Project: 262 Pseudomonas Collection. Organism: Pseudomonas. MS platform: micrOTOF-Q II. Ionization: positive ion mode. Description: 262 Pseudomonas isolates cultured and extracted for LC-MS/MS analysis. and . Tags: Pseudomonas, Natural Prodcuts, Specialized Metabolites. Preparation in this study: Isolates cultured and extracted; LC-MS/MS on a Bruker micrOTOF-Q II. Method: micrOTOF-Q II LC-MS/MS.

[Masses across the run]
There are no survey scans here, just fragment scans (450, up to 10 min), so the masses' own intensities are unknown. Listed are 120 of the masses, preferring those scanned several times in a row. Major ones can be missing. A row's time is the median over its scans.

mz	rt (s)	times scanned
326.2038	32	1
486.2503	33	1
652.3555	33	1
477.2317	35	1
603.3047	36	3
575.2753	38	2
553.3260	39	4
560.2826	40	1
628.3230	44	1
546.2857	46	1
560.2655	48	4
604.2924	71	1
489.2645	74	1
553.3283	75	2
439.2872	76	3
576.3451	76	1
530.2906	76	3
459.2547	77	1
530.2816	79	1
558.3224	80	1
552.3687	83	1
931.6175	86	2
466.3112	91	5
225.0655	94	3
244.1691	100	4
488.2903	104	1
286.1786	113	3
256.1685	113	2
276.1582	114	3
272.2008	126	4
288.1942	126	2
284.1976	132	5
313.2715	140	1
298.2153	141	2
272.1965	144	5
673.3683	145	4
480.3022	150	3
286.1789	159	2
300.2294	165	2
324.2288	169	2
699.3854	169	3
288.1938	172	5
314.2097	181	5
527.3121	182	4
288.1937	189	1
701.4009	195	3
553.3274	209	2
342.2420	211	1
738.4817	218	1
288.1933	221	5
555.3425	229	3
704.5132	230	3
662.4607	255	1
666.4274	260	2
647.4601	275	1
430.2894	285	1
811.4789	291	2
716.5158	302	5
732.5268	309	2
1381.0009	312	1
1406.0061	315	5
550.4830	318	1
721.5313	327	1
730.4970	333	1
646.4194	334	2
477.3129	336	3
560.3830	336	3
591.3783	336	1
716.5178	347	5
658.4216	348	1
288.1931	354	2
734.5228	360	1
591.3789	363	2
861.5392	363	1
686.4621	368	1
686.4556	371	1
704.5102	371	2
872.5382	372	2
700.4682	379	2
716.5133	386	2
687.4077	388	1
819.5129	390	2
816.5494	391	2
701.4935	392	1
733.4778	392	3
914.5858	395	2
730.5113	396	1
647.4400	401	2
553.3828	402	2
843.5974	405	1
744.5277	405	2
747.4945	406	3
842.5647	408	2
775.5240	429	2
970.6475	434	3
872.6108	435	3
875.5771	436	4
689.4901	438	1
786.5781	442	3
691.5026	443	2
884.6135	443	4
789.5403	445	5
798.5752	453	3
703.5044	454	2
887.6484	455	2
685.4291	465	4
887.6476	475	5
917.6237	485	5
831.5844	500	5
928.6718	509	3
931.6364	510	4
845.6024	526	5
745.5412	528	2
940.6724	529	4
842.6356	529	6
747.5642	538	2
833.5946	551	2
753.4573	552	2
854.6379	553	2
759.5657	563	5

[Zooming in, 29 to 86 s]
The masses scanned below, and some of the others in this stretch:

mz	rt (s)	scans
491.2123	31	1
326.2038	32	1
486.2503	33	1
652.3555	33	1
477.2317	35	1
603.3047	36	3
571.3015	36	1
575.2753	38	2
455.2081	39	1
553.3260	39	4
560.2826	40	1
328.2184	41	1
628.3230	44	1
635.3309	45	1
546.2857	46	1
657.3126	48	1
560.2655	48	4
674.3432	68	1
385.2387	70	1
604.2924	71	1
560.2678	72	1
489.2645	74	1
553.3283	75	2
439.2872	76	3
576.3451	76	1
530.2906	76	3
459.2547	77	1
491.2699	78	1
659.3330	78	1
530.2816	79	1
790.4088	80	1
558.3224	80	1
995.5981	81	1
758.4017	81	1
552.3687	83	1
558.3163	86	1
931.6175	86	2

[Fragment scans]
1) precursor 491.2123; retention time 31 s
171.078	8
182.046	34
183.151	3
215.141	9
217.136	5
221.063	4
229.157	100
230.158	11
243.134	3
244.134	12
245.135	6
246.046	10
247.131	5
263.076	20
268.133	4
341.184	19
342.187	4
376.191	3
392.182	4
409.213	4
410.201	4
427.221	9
C20H35N4O8S+; most likely C20H34N4O8S as [M+H]+. No structure assigned. Class: Polypeptides.
Peak assignments: 171.078 C7H11N2O3+ | 217.136 C10H21N2OS+

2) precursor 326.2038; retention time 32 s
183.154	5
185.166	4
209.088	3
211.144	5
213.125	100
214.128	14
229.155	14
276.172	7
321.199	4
Tentatively Ile-Pro-Pro, CCC(C)C(N)C(=O)N1CCCC1C(=O)N1CCCC1C(=O)O or a related isomer (C16H27N3O4, [M+H]+).
Peak assignments: 185.166 C10H21N2O+ | 211.144 C11H19N2O2+ | 229.155 C11H21N2O3+ (loss of C5H7NO) | 276.172 C15H22N3O2+
Possible structures for C16H27N3O4 [M+H]+ (probability): Ile-Pro-Pro, CCC(C)C(N)C(=O)N1CCCC1C(=O)N1CCCC1C(=O)O: 39% | Leu-Pro-Pro, CC(C)CC(N)C(=O)N1CCCC1C(=O)N1CCCC1C(=O)O: 24% | other: 37%

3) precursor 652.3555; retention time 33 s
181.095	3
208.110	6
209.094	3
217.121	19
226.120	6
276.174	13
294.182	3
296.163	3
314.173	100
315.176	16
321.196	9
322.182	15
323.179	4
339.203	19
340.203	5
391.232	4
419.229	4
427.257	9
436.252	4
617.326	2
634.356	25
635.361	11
C30H50N7O9+; most likely C30H49N7O9 as [M+H]+. No structure assigned. Class: Polypeptides.
Peak assignments: 226.120 C10H16N3O3+ | 634.356 C30H48N7O8+ (loss of H2O)
Possible structures for C30H49N7O9 [M+H]+ (probability): CC(C)CC(NC(=O)C1CCCN1C(=O)C(N)CCC(N)=O)C(=O)N1CCCC1C(=O)N1CCCC1C(=O)NC(C(=O)O)C(C)O (in silico): 16% | other: 84%

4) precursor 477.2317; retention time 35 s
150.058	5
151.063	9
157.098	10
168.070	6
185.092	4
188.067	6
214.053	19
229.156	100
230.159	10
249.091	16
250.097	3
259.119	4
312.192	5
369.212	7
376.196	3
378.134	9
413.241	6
C20H37N4O7S+; most likely C20H36N4O7S as [M+H]+. No structure assigned. Class: Polypeptides.
Peak assignments: 150.058 C5H12NO2S+ | 157.098 C7H13N2O2+ | 168.070 C5H14NO3S+ | 188.067 C6H10N3O4+ | 214.053 C9H12NO3S+ | 369.212 C17H29N4O5+ | 378.134 C14H24N3O7S+ (loss of C6H13N)
Possible structures for C20H36N4O7S [M+H]+ (probability): CCC(C)C(NC(=O)C1CCCN1C(=O)C(CCS(C)=O)NC(=O)C(N)C(C)O)C(=O)O (in silico): 8% | CC(C)CC(NC(=O)C1CCCN1C(=O)C(CCS(C)=O)NC(=O)C(N)C(C)O)C(=O)O (in silico): 3% | other: 89%

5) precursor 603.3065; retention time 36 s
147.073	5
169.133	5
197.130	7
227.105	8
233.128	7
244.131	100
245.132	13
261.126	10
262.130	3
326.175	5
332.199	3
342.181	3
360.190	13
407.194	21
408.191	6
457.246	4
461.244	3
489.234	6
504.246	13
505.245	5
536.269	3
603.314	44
[M+H]+ of C29H42N6O8; probably CC(C)C(N)C(=O)N1CCCC1C(=O)NC(Cc1ccc(O)cc1)C(=O)N1CCCC1C(=O)NC(CCC(N)=O)C(=O)O or a near isomer. Class: Polypeptides.
Peak assignments: 169.133 C9H17N2O+ | 233.128 C13H17N2O2+ | 326.175 C20H24NO3+ | 489.234 C24H33N4O7+ | 504.246 C24H34N5O7+ (loss of C5H9NO) | 603.314 precursor

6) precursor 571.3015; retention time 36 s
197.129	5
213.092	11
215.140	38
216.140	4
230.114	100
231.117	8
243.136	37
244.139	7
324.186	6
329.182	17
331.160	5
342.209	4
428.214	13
C25H43N6O9+; most likely C25H42N6O9 as [M+H]+. No structure assigned. Class: Polypeptides.
Peak assignments: 197.129 C10H17N2O2+ | 215.140 C10H19N2O3+ | 230.114 C9H16N3O4+ | 324.186 C11H26N5O6+
Possible structures for C25H42N6O9 [M+H]+ (probability): CCC(C)C(NC(=O)C(N)CCC(=O)O)C(=O)NC(C(=O)N1CCCC1C(=O)NC(CC(N)=O)C(=O)O)C(C)C: 49% | other: 51%

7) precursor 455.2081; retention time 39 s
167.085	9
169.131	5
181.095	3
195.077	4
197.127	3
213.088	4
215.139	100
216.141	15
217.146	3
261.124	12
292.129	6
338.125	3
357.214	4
C20H31N4O8+; most likely C20H30N4O8 as [M+H]+. No structure assigned. Class: Polypeptides.
Peak assignments: 167.085 C13H11+ | 195.077 C9H11N2O3+ | 215.139 C10H19N2O3+ | 261.124 C14H17N2O3+ | 292.129 C14H18N3O4+
Possible structures (probability): CC(C)C(NC(=O)C1CCCN1C(=O)C(CCC(=O)O)NC(=O)C1CCC(=O)N1)C(=O)O as [M+H]+ (in silico): 20% | CC(C)C(NC(=O)C1CCCN1C(=O)C(CCC(=O)O)NC(=O)C(N)CCC(=O)O)C(=O)O as [M+H-H2O]+ (in silico): 3% | other: 77%

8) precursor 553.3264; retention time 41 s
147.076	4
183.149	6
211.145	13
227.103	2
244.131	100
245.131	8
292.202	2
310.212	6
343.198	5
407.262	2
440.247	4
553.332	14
Tentatively CC(C)CC(N)C(=O)N1CCCC1C(=O)NC(C(=O)N1CCCC1C(=O)NC(CCC(N)=O)C(=O)O)C(C)C or a related isomer (C26H44N6O7, [M+H]+).
Peak assignments: 183.149 C10H19N2O+ | 211.145 C11H19N2O2+ | 310.212 C16H28N3O3+ | 553.332 precursor

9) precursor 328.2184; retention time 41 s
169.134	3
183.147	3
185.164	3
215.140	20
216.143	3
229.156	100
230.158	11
C16H30N3O4+; most likely C16H29N3O4 as [M+H]+. No structure assigned. Class: Carboxylic acids and derivatives.
Peak assignments: 215.140 C10H19N2O3+ | 229.156 C11H21N2O3+ (loss of C5H9NO)
Possible structures for C16H29N3O4 [M+H]+ (probability): Diprotin B, CC(C)CC(NC(=O)C1CCCN1C(=O)C(N)C(C)C)C(=O)O: 50% | CCC(C)C(NC(=O)C1CCCN1C(=O)C(N)C(C)C)C(=O)O: 31% | other: 19%

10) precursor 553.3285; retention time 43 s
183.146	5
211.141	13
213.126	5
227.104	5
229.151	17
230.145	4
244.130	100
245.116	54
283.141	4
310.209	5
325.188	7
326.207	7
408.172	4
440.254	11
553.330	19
C26H45N6O7+; most likely C26H44N6O7 as [M+H]+. No structure assigned.
Peak assignments: 211.141 C6H19N4O4+ | 325.188 C15H25N4O4+ | 326.207 C16H28N3O4+ | 553.330 precursor

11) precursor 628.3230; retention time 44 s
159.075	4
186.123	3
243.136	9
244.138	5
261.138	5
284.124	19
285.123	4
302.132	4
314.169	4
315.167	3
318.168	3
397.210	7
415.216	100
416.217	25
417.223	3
C27H46N7O10+; most likely C27H45N7O10 as [M+H]+. No structure assigned.
Peak assignments: 261.138 C18H17N2+ | 285.123 C16H17N2O3+
Possible structures for C27H45N7O10 [M+H]+ (probability): CCC(C)C(NC(=O)C(CCC(=O)O)NC(=O)CNC(=O)C1CCCN1C(=O)C(NC(=O)C(N)CC(N)=O)C(C)C)C(=O)O (in silico): 8% | CC(C)CC(NC(=O)C(CCC(=O)O)NC(=O)CNC(=O)C1CCCN1C(=O)C(NC(=O)C(N)CC(N)=O)C(C)C)C(=O)O (in silico): 3% | other: 89%

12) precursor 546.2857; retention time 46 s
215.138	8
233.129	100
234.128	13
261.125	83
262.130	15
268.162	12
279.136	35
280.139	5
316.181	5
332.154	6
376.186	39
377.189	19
Tentatively CC(N)C(=O)NC(C(=O)N1CCCC1C(=O)NC(Cc1ccc(O)cc1)C(=O)N1CCCC1C(=O)O)C(C)C or a related isomer (C27H39N5O7, [M+H]+). Class: Polypeptides.
Peak assignments: 233.129 C13H17N2O2+ | 234.128 C17H16N+ | 268.162 C8H22N5O5+ | 316.181 C9H26N5O7+ | 332.154 C12H22N5O6+

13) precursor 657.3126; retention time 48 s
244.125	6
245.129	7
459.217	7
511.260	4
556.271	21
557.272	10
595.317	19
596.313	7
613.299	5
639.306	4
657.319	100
C30H46N6NaO9+; most likely C30H46N6O9 as [M+Na]+. No structure assigned.
Peak assignments: 639.306 C30H44N6NaO8+ (loss of H2O) | 657.319 precursor

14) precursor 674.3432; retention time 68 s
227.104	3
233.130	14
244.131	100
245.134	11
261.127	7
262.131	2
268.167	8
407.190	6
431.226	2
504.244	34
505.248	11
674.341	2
Tentatively CC(N)C(=O)NC(C(=O)N1CCCC1C(=O)NC(Cc1ccc(O)cc1)C(=O)N1CCCC1C(=O)NC(CCC(N)=O)C(=O)O)C(C)C or a related isomer (C32H47N7O9, [M+H]+).
Peak assignments: 261.127 C19H17O+

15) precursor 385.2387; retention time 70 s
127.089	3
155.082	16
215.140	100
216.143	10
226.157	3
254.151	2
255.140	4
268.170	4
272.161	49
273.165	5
C18H33N4O5+; most likely C18H32N4O5 as [M+H]+. No structure assigned. Class: Polypeptides.
Peak assignments: 155.082 C7H11N2O2+ | 215.140 C10H19N2O3+
Possible structures for C18H32N4O5 [M+H]+ (probability): CCC(C)C(N)C(=O)NCC(=O)N1CCCC1C(=O)NC(C(=O)O)C(C)C (in silico): 11% | CC(C)CC(N)C(=O)NCC(=O)N1CCCC1C(=O)NC(C(=O)O)C(C)C (in silico): 11% | other: 78%

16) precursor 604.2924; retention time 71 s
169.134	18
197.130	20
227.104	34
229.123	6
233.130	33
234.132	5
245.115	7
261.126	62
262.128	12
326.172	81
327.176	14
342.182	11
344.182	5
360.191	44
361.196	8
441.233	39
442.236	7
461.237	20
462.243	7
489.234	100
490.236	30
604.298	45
Tentatively beta-casochemotide-1, CC(C)C(NC(=O)C1CCCN1C(=O)C(N)Cc1ccc(O)cc1)C(=O)NC(CCC(=O)O)C(=O)N1CCCC1C(=O)O or a related isomer (C29H41N5O9, [M+H]+). This scan alone may not settle the call.
Peak assignments: 169.134 C9H17N2O+ | 197.130 C10H17N2O2+ | 227.104 C10H15N2O4+ | 229.123 C15H17O2+ | 342.182 C19H24N3O3+ | 461.237 C23H33N4O6+ | 489.234 C24H33N4O7+ | 604.298 precursor

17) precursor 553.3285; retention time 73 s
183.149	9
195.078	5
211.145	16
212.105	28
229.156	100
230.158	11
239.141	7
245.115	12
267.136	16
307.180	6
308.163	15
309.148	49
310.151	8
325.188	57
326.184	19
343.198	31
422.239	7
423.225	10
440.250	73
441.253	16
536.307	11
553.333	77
C26H45N6O7+; most likely C26H44N6O7 as [M+H]+. No structure assigned.
Peak assignments: 183.149 C10H19N2O+ | 195.078 C9H11N2O3+ | 211.145 C11H19N2O2+ | 307.180 C15H23N4O3+ | 308.163 C15H22N3O4+ | 309.148 C9H21N6O6+ | 325.188 C15H25N4O4+ | 326.184 C14H24N5O4+ | 422.239 C20H32N5O5+ | 536.307 C26H42N5O7+ (loss of NH3) | 553.333 precursor

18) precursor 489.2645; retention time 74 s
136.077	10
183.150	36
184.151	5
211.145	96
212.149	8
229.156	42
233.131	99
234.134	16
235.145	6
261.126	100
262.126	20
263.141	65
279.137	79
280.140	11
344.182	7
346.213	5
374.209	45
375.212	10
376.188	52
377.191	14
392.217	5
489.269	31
Tentatively CC(C)CC(N)C(=O)N1CCCC1C(=O)NC(Cc1ccc(O)cc1)C(=O)N1CCCC1C(=O)O or a related isomer (C25H36N4O6, [M+H]+). Class: Polypeptides.
Peak assignments: 136.077 C8H10NO+ | 183.150 C10H19N2O+ | 211.145 C11H19N2O2+ | 229.156 C11H21N2O3+ | 235.145 C13H19N2O2+ | 262.126 C11H20NO6+ | 374.209 C20H28N3O4+ | 392.217 C20H30N3O5+ (loss of C5H7NO) | 489.269 precursor
Possible structures for C25H36N4O6 [M+H]+ (probability): CC(C)CC(N)C(=O)N1CCCC1C(=O)NC(Cc1ccc(O)cc1)C(=O)N1CCCC1C(=O)O: 38% | CCC(C)C(N)C(=O)N1CCCC1C(=O)NC(Cc1ccc(O)cc1)C(=O)N1CCCC1C(=O)O (in silico): 6% | other: 56%

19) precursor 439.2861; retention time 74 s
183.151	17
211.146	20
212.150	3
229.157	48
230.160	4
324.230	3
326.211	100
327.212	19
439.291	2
C22H39N4O5+; most likely C22H38N4O5 as [M+H]+. No structure assigned. Class: Polypeptides.
Peak assignments: 183.151 C10H19N2O+ | 439.291 precursor
Possible structures for C22H38N4O5 [M+H]+ (probability): CC(C)CC(N)C(=O)N1CCCC1C(=O)N1CCCC1C(=O)NC(CC(C)C)C(=O)O: 9% | CCC(C)C(N)C(=O)N1CCCC1C(=O)N1CCCC1C(=O)NC(CC(C)C)C(=O)O (in silico): 7% | CCC(C)C(NC(=O)C1CCCN1C(=O)C1CCCN1C(=O)C(N)CC(C)C)C(=O)O (in silico): 4% | CCC(C)C(N)C(=O)N1CCCC1C(=O)N1CCCC1C(=O)NC(C(=O)O)C(C)CC (in silico): 4% | other: 76%

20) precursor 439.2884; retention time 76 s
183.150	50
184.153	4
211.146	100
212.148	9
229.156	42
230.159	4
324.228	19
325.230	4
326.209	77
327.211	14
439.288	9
C22H39N4O5+; most likely C22H38N4O5 as [M+H]+. No structure assigned. Class: Polypeptides.
Peak assignments: 183.150 C10H19N2O+ | 324.228 C17H30N3O3+ | 439.288 precursor
Possible structures for C22H38N4O5 [M+H]+ (probability): CC(C)CC(N)C(=O)N1CCCC1C(=O)N1CCCC1C(=O)NC(CC(C)C)C(=O)O: 9% | CCC(C)C(N)C(=O)N1CCCC1C(=O)N1CCCC1C(=O)NC(CC(C)C)C(=O)O (in silico): 7% | CCC(C)C(NC(=O)C1CCCN1C(=O)C1CCCN1C(=O)C(N)CC(C)C)C(=O)O (in silico): 4% | CCC(C)C(N)C(=O)N1CCCC1C(=O)N1CCCC1C(=O)NC(C(=O)O)C(C)CC (in silico): 4% | other: 76%

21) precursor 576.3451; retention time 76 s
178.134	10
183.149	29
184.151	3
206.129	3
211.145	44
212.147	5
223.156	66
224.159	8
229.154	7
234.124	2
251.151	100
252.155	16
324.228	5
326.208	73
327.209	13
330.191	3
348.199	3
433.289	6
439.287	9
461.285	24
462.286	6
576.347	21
C28H46N7O6+; most likely C28H45N7O6 as [M+H]+. No structure assigned. Class: Polypeptides.
Peak assignments: 178.134 C10H16N3+ | 183.149 C10H19N2O+ | 211.145 C11H19N2O2+ | 229.154 C11H21N2O3+ | 576.347 precursor
Possible structures for C28H45N7O6 [M+H]+ (probability): CC(C)CC(NC(=O)C1CCCN1C(=O)C(CC(C)C)NC(=O)C(N)Cc1cnc[nH]1)C(=O)N1CCCC1C(=O)O: 13% | CCC(C)C(NC(=O)C1CCCN1C(=O)C(NC(=O)C(N)Cc1cnc[nH]1)C(C)CC)C(=O)N1CCCC1C(=O)O (in silico): 4% | CCC(C)C(NC(=O)C(N)Cc1cnc[nH]1)C(=O)N1CCCC1C(=O)NC(CC(C)C)C(=O)N1CCCC1C(=O)O (in silico): 3% | other: 80%

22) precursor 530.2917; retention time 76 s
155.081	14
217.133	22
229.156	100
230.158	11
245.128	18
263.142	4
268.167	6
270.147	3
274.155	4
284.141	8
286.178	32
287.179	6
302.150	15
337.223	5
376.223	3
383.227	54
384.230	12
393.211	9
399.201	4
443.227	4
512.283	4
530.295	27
C27H40N5O6+; most likely C27H39N5O6 as [M+H]+. No structure assigned. Class: Polypeptides.
Peak assignments: 155.081 C7H11N2O2+ | 217.133 C13H17N2O+ | 245.128 C14H17N2O2+ | 302.150 C16H20N3O3+ | 337.223 C17H29N4O3+ | 530.295 precursor

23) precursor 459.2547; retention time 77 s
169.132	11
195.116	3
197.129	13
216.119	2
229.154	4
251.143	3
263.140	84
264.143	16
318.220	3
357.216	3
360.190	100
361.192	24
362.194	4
C24H35N4O5+; most likely C24H34N4O5 as [M+H]+. No structure assigned. Class: Polypeptides.
Peak assignments: 169.132 C9H17N2O+ | 197.129 C10H17N2O2+ | 229.154 C11H21N2O3+ | 360.190 C19H26N3O4+ (loss of C5H9NO)
Possible structures for C24H34N4O5 [M+H]+ (probability): CC(C)C(N)C(=O)N1CCCC1C(=O)N1CCCC1C(=O)NC(Cc1ccccc1)C(=O)O (in silico): 23% | other: 77%

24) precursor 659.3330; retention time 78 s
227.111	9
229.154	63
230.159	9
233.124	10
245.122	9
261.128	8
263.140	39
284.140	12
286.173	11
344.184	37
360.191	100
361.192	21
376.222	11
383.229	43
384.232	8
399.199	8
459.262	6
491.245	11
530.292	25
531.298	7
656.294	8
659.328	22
Ion formula probably C32H47N6O9+. This scan alone may not settle the call.
Peak assignments: 229.154 C11H21N2O3+ | 233.124 C8H17N4O4+ | 284.140 C16H18N3O2+ | 530.292 C27H40N5O6+
Possible structures for C32H46N6O9 [M+H]+ (probability): CC(N)C(=O)N1CCCC1C(=O)NC(Cc1ccccc1)C(=O)N1CCCC1C(=O)NC(CCC(=O)O)C(=O)NC(C(=O)O)C(C)C (in silico): 12% | other: 88%

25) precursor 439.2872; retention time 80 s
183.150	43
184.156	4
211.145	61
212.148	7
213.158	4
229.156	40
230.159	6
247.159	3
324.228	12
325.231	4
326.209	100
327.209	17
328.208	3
C22H39N4O5+; most likely C22H38N4O5 as [M+H]+. No structure assigned. Class: Polypeptides.
Peak assignments: 183.150 C10H19N2O+ | 211.145 C11H19N2O2+ | 213.158 C11H21N2O2+ | 324.228 C17H30N3O3+ | 327.209 C20H27N2O2+
Possible structures for C22H38N4O5 [M+H]+ (probability): CC(C)CC(N)C(=O)N1CCCC1C(=O)N1CCCC1C(=O)NC(CC(C)C)C(=O)O: 9% | CCC(C)C(N)C(=O)N1CCCC1C(=O)N1CCCC1C(=O)NC(CC(C)C)C(=O)O (in silico): 7% | CCC(C)C(NC(=O)C1CCCN1C(=O)C1CCCN1C(=O)C(N)CC(C)C)C(=O)O (in silico): 4% | CCC(C)C(N)C(=O)N1CCCC1C(=O)N1CCCC1C(=O)NC(C(=O)O)C(C)CC (in silico): 4% | other: 76%

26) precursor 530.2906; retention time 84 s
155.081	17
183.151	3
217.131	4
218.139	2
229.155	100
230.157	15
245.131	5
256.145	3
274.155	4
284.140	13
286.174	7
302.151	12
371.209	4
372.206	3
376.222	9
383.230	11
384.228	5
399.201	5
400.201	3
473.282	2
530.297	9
Ion formula probably C27H40N5O6+. This scan alone may not settle the call.
Peak assignments: 155.081 C7H11N2O2+ | 229.155 C11H21N2O3+ | 274.155 C15H20N3O2+ | 284.140 C16H18N3O2+ | 302.151 C16H20N3O3+ | 399.201 C21H27N4O4+ | 530.297 precursor
Possible structures for C27H39N5O6 [M+H]+ (probability): CCC(C)C(NC(=O)C1CCCN1C(=O)CNC(=O)C1CCCN1C(=O)C(N)Cc1ccccc1)C(=O)O: 20% | CC(C)CC(NC(=O)C1CCCN1C(=O)CNC(=O)C1CCCN1C(=O)C(N)Cc1ccccc1)C(=O)O (in silico): 4% | other: 76%

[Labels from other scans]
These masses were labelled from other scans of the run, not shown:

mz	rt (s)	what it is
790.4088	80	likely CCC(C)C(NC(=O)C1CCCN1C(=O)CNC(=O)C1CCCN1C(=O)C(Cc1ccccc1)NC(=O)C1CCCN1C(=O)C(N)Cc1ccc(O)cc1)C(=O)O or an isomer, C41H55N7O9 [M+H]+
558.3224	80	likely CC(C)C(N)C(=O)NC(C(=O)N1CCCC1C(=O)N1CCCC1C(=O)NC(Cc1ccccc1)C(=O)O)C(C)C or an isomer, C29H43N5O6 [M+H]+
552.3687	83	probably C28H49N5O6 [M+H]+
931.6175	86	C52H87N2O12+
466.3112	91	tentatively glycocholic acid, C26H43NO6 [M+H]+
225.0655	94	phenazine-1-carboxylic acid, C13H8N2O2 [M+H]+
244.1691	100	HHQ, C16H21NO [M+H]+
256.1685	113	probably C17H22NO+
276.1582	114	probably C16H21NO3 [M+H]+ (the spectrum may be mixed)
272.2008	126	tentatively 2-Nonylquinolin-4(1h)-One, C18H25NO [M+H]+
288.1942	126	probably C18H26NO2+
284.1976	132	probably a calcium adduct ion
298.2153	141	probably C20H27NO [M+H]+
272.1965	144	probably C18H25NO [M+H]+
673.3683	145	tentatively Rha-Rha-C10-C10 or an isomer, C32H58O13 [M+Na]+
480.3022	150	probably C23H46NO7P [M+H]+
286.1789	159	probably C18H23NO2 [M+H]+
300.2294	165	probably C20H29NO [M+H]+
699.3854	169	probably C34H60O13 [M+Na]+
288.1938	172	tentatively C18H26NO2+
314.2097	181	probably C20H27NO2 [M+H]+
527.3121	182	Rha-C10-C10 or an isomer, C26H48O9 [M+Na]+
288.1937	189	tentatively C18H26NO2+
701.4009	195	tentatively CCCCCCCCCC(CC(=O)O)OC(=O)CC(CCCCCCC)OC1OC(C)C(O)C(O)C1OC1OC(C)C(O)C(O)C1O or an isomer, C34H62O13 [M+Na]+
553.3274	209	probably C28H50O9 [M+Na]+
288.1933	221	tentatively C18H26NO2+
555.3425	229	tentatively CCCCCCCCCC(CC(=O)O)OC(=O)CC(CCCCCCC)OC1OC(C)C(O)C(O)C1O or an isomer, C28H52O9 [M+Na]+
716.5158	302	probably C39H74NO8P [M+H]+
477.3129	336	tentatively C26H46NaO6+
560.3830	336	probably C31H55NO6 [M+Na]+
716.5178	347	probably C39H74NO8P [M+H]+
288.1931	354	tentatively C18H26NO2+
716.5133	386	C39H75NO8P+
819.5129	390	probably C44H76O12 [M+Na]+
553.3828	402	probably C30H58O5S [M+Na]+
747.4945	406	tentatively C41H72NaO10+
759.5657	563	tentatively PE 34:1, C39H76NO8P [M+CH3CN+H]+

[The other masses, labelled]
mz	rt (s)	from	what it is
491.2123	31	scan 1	probably C20H34N4O8S [M+H]+
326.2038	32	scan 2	tentatively Ile-Pro-Pro or an isomer, C16H27N3O4 [M+H]+
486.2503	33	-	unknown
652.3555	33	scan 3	probably C30H49N7O9 [M+H]+
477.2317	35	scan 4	probably C20H36N4O7S [M+H]+
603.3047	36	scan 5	likely CC(C)C(N)C(=O)N1CCCC1C(=O)NC(Cc1ccc(O)cc1)C(=O)N1CCCC1C(=O)NC(CCC(N)=O)C(=O)O or an isomer, C29H42N6O8 [M+H]+
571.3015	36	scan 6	probably C25H42N6O9 [M+H]+
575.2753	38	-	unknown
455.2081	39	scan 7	probably C20H30N4O8 [M+H]+
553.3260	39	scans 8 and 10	tentatively CC(C)CC(N)C(=O)N1CCCC1C(=O)NC(C(=O)N1CCCC1C(=O)NC(CCC(N)=O)C(=O)O)C(C)C or an isomer, C26H44N6O7 [M+H]+
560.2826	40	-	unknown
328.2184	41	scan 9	probably C16H29N3O4 [M+H]+
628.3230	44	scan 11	probably C27H45N7O10 [M+H]+
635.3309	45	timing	probably [M+H]+ of the molecule that gives 657.3126 (C30H46N6O9)
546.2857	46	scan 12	tentatively CC(N)C(=O)NC(C(=O)N1CCCC1C(=O)NC(Cc1ccc(O)cc1)C(=O)N1CCCC1C(=O)O)C(C)C or an isomer, C27H39N5O7 [M+H]+
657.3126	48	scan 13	probably C30H46N6O9 [M+Na]+
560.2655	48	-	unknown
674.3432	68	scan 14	tentatively CC(N)C(=O)NC(C(=O)N1CCCC1C(=O)NC(Cc1ccc(O)cc1)C(=O)N1CCCC1C(=O)NC(CCC(N)=O)C(=O)O)C(C)C or an isomer, C32H47N7O9 [M+H]+
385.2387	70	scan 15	probably C18H32N4O5 [M+H]+
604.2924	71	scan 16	tentatively beta-casochemotide-1 or an isomer, C29H41N5O9 [M+H]+
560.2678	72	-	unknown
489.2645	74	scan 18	tentatively CC(C)CC(N)C(=O)N1CCCC1C(=O)NC(Cc1ccc(O)cc1)C(=O)N1CCCC1C(=O)O or an isomer, C25H36N4O6 [M+H]+
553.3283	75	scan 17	probably C26H44N6O7 [M+H]+
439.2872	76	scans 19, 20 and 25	probably C22H38N4O5 [M+H]+
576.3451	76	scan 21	probably C28H45N7O6 [M+H]+
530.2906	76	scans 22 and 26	probably C27H39N5O6 [M+H]+
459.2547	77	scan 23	probably C24H34N4O5 [M+H]+
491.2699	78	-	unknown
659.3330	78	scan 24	tentatively C32H47N6O9+
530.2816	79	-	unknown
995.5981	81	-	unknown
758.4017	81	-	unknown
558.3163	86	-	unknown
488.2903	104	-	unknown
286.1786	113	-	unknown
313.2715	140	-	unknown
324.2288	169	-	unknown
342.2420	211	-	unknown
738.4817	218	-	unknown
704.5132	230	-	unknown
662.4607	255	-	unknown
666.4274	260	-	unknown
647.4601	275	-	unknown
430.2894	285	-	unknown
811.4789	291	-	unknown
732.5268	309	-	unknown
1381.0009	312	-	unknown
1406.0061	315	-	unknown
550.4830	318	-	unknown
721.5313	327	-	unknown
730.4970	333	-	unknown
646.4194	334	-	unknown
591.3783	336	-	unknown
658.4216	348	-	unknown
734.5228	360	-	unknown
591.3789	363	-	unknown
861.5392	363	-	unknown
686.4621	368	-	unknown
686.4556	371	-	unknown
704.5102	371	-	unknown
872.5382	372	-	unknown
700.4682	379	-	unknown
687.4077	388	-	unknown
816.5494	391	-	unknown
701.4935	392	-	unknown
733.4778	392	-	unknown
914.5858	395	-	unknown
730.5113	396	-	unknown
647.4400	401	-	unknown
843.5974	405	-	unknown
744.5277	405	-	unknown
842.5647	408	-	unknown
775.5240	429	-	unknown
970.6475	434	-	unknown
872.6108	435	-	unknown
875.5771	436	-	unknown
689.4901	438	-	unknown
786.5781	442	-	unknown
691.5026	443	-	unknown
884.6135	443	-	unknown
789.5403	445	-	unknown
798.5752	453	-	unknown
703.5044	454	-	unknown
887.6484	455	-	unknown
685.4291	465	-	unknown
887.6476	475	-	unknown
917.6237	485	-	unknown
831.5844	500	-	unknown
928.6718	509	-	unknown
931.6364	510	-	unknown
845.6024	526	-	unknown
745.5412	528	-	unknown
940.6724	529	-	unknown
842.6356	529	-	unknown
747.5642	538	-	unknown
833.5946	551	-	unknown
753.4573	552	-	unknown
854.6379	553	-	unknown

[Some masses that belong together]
- At 48 s, 2 masses probably come from one molecule, C30H46N6O9: 657.3126 [M+Na]+ and 635.3309 [M+H]+.